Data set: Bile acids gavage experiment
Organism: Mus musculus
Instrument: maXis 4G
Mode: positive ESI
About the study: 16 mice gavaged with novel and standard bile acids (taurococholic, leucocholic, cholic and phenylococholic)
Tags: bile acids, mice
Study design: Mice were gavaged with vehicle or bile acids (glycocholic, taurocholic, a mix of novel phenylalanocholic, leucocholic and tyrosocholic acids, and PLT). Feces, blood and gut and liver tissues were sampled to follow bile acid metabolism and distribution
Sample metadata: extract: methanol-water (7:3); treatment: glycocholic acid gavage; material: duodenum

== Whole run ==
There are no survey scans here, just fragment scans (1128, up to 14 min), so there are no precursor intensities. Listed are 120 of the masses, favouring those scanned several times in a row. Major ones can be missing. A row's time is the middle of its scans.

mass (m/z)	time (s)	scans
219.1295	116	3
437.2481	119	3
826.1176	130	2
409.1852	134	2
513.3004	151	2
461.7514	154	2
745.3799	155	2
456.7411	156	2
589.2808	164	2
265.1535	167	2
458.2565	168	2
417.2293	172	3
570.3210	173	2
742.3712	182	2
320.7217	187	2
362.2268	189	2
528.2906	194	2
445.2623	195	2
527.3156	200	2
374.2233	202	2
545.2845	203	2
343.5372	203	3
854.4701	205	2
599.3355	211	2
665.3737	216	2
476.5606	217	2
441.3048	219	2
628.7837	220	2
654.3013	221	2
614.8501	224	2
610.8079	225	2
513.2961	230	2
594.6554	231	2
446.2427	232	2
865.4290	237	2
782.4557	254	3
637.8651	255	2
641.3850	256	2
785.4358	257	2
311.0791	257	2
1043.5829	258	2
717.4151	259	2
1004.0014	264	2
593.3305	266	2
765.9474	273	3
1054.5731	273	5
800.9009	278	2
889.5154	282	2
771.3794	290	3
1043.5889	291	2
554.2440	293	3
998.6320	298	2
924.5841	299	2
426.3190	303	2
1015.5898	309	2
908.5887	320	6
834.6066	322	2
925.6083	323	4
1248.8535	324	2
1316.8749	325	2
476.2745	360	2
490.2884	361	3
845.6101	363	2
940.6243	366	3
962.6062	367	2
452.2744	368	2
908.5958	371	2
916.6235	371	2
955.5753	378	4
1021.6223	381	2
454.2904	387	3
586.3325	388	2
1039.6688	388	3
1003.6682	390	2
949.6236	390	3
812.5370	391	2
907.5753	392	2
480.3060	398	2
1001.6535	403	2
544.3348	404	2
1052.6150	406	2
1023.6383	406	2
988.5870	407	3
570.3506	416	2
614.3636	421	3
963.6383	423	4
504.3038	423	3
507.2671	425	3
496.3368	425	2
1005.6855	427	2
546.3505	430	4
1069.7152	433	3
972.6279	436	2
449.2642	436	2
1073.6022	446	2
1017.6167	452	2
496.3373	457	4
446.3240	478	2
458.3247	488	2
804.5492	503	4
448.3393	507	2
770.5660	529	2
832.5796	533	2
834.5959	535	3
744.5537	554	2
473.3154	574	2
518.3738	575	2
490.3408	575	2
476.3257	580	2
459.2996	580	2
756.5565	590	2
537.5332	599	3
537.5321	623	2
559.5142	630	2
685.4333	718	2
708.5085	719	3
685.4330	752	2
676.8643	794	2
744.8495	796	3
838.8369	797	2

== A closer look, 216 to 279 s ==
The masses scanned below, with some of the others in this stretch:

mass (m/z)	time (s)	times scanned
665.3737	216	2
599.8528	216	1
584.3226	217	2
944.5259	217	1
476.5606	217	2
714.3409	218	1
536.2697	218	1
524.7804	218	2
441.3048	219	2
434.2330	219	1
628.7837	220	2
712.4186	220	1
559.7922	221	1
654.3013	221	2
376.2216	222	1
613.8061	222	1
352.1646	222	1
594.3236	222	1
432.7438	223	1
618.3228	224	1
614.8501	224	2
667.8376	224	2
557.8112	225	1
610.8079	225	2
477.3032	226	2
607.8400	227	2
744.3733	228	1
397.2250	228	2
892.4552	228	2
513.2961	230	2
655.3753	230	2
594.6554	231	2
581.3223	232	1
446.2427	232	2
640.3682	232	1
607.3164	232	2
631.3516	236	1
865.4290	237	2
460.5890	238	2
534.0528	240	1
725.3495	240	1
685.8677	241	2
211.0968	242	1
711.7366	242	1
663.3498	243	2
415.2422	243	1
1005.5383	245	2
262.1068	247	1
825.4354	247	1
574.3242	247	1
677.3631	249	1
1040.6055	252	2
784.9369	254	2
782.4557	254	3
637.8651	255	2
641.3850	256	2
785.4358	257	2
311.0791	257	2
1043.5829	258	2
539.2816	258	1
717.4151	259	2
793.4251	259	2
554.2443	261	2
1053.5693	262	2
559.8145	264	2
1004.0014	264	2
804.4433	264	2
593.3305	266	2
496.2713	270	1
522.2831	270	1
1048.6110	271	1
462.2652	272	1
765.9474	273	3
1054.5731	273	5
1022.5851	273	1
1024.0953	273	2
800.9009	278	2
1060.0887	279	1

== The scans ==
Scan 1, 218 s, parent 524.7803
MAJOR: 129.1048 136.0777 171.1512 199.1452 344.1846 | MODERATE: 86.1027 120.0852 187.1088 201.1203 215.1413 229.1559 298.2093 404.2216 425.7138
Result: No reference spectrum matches. No formula scored well.

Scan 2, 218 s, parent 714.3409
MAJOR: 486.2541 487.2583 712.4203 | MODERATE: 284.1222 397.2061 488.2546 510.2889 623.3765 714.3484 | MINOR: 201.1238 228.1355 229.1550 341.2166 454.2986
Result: Ion C34H48N7O10+, likely [M+H]+ of C34H47N7O10; structure open. A better scan would help confirm this.
Peak assignments: 201.1238: C9H17N2O3+; 228.1355: C10H18N3O3+; 229.1550: C11H21N2O3+; 397.2061: C13H29N6O8+; 714.3484: C34H48N7O10+ precursor

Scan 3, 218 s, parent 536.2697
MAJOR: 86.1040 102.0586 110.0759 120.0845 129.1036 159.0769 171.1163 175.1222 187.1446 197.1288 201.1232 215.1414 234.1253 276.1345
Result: Best ion formula, uncertain: C25H38N5O8+. A better scan would help confirm this.
Peak assignments: 129.1036: C6H13N2O+; 159.0769: C6H11N2O3+; 187.1446: C9H19N2O2+; 197.1288: C10H17N2O2+; 201.1232: C9H17N2O3+; 234.1253: C12H16N3O2+; 276.1345: C14H18N3O3+

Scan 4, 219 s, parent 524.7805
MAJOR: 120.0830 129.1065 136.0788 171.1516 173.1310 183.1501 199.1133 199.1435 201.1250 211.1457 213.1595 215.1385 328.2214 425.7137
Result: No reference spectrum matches. No formula scored well.

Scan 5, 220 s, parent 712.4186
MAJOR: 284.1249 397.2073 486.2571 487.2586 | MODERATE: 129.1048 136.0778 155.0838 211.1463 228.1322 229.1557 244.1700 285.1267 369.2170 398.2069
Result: Ion C33H58N7O10+, likely [M+H]+ of C33H57N7O10; structure open.
Peak assignments: 229.1557: C11H21N2O3+; 244.1700: C16H22NO+; 284.1249: C12H18N3O5+; 397.2073: C17H33O10+; 398.2069: C19H30N2O7+•; 486.2571: C21H36N5O8+

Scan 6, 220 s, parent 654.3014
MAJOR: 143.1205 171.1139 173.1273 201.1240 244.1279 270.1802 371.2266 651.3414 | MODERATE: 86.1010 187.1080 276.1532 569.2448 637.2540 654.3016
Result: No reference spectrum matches. No formula scored well. Small ions: 171.1139 C8H15N2O2+.

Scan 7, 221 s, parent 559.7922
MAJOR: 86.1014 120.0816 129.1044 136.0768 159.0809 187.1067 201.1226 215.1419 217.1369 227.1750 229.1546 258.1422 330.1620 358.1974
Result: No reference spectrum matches. No formula scored well. Small ions: 120.0816 C8H10N+. Commonly read as 120.0816 (phenylalanine immonium), though other structures fit.

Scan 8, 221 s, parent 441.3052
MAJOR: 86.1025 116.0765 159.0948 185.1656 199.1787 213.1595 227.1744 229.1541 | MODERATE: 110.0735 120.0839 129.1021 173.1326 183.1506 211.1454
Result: Best ion formula, uncertain: C22H41N4O5+. A better scan would help confirm this.

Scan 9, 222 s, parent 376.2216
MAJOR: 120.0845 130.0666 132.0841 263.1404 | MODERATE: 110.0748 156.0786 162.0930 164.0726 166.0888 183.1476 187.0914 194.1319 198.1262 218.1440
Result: Best ion formula, uncertain: C20H30N3O4+. A better scan would help confirm this. Much of the strong signal is not assigned to this ion.

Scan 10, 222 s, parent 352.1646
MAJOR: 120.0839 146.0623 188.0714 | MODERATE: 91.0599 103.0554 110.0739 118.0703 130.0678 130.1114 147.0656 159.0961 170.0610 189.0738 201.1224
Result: Best ion formula, uncertain: C20H22N3O3+. A better scan would help confirm this. Much of the strong signal is not assigned to this ion.

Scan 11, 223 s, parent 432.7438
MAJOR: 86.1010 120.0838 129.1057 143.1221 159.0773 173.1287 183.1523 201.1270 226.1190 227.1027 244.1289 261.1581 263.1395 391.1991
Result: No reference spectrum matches. No formula scored well. Small ions: 159.0773 C6H11N2O3+.

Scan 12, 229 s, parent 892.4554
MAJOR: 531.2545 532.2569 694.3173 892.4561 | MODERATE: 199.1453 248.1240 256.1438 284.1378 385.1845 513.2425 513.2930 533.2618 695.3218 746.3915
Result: Likely CC(C)C(N)C(=O)NC(C(=O)NC(Cc1ccc(O)cc1)C(=O)N1CCCC1C(=O)NC(Cc1c[nH]c2ccccc12)C(=O)NC(C(=O)NC(CCC(N)=O)C(=O)O)C(C)O)C(C)C or a close isomer (C44H61N9O11, [M+H]+).
Peak assignments: 199.1453: C10H19N2O2+; 284.1378: C12H14N9+; 513.2425: C20H33N8O8+; 694.3173: C29H44N9O11+; 892.4561: C44H62N9O11+ precursor

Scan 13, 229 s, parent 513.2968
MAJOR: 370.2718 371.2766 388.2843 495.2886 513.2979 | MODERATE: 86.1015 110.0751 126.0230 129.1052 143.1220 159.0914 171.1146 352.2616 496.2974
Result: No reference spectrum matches. No formula scored well.

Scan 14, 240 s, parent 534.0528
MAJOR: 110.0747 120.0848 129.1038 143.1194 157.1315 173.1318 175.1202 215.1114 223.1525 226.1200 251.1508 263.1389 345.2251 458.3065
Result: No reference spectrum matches. No formula scored well.

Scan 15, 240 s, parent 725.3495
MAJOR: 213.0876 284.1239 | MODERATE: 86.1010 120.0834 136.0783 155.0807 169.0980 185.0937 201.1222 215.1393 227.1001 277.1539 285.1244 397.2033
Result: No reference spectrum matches. No formula scored well. Small ions: 169.0980 C8H13N2O2+.

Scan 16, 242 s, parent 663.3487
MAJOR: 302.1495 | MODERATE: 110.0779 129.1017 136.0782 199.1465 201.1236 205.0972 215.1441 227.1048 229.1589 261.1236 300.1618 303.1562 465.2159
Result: Tentatively Tynorphin, CC(C)C(N)C(=O)NC(C(=O)NC(Cc1ccc(O)cc1)C(=O)N1CCCC1C(=O)NC(Cc1c[nH]c2ccccc12)C(=O)O)C(C)C or a related isomer (C35H46N6O7, [M+H]+). A better scan would help confirm this.
Peak assignments: 201.1236: C9H17N2O3+; 205.0972: C11H13N2O2+; 215.1441: C15H19O+; 227.1048: C11H11N6+; 229.1589: C16H21O+; 261.1236: C14H17N2O3+; 302.1495: C14H18N6O2+•; 303.1562: C13H23N2O6+; 465.2159: C25H29N4O5+

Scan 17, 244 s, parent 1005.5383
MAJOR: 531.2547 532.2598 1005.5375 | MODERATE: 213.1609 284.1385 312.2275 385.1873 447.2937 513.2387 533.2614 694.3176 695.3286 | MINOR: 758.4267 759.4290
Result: Best ion formula, uncertain: C50H73N10O12+. Much of the strong signal is not assigned to this ion.

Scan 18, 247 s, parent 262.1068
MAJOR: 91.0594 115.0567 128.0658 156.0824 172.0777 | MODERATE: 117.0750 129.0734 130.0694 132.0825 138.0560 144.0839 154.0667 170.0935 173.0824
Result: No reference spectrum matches. No formula scored well. Small ions: 138.0560 C7H8NO2+.

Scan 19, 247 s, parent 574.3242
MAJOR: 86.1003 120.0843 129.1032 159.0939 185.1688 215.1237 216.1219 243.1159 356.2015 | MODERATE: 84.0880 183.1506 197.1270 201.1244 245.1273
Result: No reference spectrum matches. No formula scored well. Small ions: 129.1032 C6H13N2O+.

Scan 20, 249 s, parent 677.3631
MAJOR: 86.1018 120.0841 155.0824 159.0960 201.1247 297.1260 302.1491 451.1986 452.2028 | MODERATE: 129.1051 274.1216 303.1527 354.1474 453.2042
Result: Ion C33H53N6O7S+, likely [M+H]+ of C33H52N6O7S; structure open. A better scan would help confirm this.
Peak assignments: 120.0841: C5H14NS+; 155.0824: C7H11N2O2+; 159.0960: C7H15N2S+; 201.1247: C9H17N2O3+; 451.1986: C16H31N6O7S+

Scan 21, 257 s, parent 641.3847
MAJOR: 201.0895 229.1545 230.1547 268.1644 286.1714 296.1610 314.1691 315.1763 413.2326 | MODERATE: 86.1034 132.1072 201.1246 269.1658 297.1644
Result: Best ion formula, uncertain: C30H53N6O9+.
Peak assignments: 201.0895: C9H9N6+; 201.1246: C9H17N2O3+; 230.1547: C15H20NO+; 296.1610: C14H22N3O4+; 314.1691: C9H24N5O7+

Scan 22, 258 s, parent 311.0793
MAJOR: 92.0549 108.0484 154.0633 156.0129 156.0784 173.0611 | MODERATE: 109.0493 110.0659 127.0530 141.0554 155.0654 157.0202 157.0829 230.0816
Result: Likely Sulfadimethoxine, COc1cc(NS(=O)(=O)c2ccc(N)cc2)nc(OC)n1 (C12H14N4O4S, [M+H]+).
Chance of each structure for C12H14N4O4S [M+H]+: Sulfadimethoxine, COc1cc(NS(=O)(=O)c2ccc(N)cc2)nc(OC)n1: 0.78; Sulfadoxine, COc1ncnc(NS(=O)(=O)c2ccc(N)cc2)c1OC: 0.08; sulphamoprine, COc1cc(OC)nc(NS(=O)(=O)c2ccc(N)cc2)n1: 0.07; other: 0.07
Peak assignments: 108.0484: C3H10NOS+; 141.0554: C7H9O3+; 154.0633: C8H10O3+•; 156.0129: C6H6NO2S+ from *S(=O)(=O)c1ccc(N)cc1

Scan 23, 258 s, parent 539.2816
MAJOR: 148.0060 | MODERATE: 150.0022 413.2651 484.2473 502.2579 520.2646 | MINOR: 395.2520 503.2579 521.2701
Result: Ion C26H45NNaO7S+, likely [M+Na]+ of C26H45NO7S; structure open. The selected precursor is its M+1 isotope peak.

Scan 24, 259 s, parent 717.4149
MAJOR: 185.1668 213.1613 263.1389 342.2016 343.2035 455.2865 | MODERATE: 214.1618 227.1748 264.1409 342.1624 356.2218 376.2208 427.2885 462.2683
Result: Ion C36H57N6O9+, likely [M+H]+ of C36H56N6O9; structure open.
Peak assignments: 213.1613: C11H21N2O2+; 263.1389: C12H17N5O2+•; 376.2208: C15H30N5O6+; 427.2885: C16H39N6O7+; 455.2865: C22H39N4O6+

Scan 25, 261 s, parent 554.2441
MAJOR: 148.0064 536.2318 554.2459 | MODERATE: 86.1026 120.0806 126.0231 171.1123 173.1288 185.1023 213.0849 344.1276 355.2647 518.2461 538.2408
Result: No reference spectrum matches. No formula scored well. Small ions: 173.1288 C8H17N2O2+, 120.0806 C8H10N+. Commonly read as 120.0806 (phenylalanine immonium), though other structures fit.

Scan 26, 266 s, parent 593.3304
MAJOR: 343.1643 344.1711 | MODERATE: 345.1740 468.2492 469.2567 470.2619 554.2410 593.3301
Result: Ion C33H45N4O6+, likely [M+H]+ of C33H44N4O6; structure open.

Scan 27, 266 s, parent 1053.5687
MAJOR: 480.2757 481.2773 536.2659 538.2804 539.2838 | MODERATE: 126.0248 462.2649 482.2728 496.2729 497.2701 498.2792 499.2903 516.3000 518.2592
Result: Best ion formula, uncertain: C52H90N2NaO14S2+.
Peak assignments: 126.0248: C5H6N2S+•

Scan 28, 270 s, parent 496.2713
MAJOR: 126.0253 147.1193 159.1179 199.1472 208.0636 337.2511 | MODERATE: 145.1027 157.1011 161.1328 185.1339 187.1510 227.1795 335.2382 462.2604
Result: The ion is C26H42NO6S+. A better scan would help confirm this.

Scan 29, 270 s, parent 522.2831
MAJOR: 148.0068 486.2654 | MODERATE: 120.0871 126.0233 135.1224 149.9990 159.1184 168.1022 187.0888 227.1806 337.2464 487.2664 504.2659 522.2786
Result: Ion C26H45NNaO6S+, likely [M+Na]+ of C26H45NO6S; structure open.
Chance of each structure for C26H45NO6S [M+Na]+: Taurodeoxycholic acid, CC(CCC(=O)NCCS(=O)(=O)O)C1CCC2C3CCC4CC(O)CCC4(C)C3CC(O)C12C: 0.11; other: 0.89
Peak assignments: 126.0233: C2H8NO3S+; 148.0068: C4H6NO3S+; 149.9990: C5H5NNaOS+; 159.1184: C12H15+; 168.1022: C9H14NO2+; 227.1806: C17H23+

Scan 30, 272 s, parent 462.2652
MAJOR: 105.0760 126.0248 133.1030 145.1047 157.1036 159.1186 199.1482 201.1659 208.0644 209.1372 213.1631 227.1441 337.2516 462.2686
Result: Best ion formula, uncertain: C26H40NO4S+.

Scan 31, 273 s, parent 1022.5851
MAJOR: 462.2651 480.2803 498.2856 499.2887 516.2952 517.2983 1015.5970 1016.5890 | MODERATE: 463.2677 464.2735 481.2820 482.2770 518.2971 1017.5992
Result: Best ion formula, uncertain: C52H90N2NaO12S2+. The selected precursor is its M+1 isotope peak.

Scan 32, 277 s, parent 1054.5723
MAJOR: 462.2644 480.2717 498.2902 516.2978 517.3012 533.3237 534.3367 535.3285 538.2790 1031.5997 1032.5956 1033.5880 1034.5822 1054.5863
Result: Best ion formula, uncertain: C52H90N2NaO14S2+. The selected precursor is its M+1 isotope peak.

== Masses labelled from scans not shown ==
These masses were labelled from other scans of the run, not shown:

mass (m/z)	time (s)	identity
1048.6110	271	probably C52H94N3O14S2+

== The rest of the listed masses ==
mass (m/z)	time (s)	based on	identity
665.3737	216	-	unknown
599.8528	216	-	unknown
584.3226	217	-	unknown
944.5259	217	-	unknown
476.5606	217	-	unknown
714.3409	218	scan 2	probably C34H47N7O10 [M+H]+
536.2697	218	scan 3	tentatively C25H38N5O8+
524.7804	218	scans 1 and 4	unknown
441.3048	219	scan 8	tentatively C22H41N4O5+
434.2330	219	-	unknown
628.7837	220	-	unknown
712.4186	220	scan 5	probably C33H57N7O10 [M+H]+
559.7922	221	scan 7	unknown
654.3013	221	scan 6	unknown
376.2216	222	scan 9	tentatively C20H30N3O4+ (the spectrum may be mixed)
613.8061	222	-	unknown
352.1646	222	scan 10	tentatively C20H22N3O3+ (the spectrum may be mixed)
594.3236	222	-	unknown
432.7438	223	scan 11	unknown
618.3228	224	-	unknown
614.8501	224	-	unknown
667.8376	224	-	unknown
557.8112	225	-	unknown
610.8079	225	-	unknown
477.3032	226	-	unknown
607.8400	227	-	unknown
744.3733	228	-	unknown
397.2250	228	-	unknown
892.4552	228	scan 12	likely CC(C)C(N)C(=O)NC(C(=O)NC(Cc1ccc(O)cc1)C(=O)N1CCCC1C(=O)NC(Cc1c[nH]c2ccccc12)C(=O)NC(C(=O)NC(CCC(N)=O)C(=O)O)C(C)O)C(C)C or an isomer, C44H61N9O11 [M+H]+
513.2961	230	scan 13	unknown
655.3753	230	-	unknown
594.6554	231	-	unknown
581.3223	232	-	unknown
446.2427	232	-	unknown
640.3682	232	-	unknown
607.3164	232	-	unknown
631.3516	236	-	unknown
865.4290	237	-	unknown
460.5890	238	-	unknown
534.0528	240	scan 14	unknown
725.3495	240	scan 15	unknown
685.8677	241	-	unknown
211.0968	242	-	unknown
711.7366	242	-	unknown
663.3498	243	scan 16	tentatively Tynorphin or an isomer, C35H46N6O7 [M+H]+
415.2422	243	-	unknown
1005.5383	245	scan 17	tentatively C50H73N10O12+ (the spectrum may be mixed)
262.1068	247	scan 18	unknown
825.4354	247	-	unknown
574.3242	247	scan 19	unknown
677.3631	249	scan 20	probably C33H52N6O7S [M+H]+
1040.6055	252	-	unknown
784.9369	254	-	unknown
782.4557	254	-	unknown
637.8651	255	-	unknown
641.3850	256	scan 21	tentatively C30H53N6O9+
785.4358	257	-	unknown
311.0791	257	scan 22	likely Sulfadimethoxine, C12H14N4O4S [M+H]+, often an added standard
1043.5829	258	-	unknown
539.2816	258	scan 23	perhaps an isotope peak of C26H45NNaO7S+
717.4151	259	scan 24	probably C36H56N6O9 [M+H]+
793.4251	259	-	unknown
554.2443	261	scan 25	unknown
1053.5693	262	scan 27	tentatively C52H90N2NaO14S2+
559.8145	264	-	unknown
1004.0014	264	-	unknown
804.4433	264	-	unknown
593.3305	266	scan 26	probably C33H44N4O6 [M+H]+
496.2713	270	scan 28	probably C26H42NO6S+
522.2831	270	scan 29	probably C26H45NO6S [M+Na]+
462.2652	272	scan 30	tentatively C26H40NO4S+
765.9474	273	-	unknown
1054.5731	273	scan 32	perhaps an isotope peak of C52H90N2NaO14S2+
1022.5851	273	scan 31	perhaps an isotope peak of C52H90N2NaO12S2+
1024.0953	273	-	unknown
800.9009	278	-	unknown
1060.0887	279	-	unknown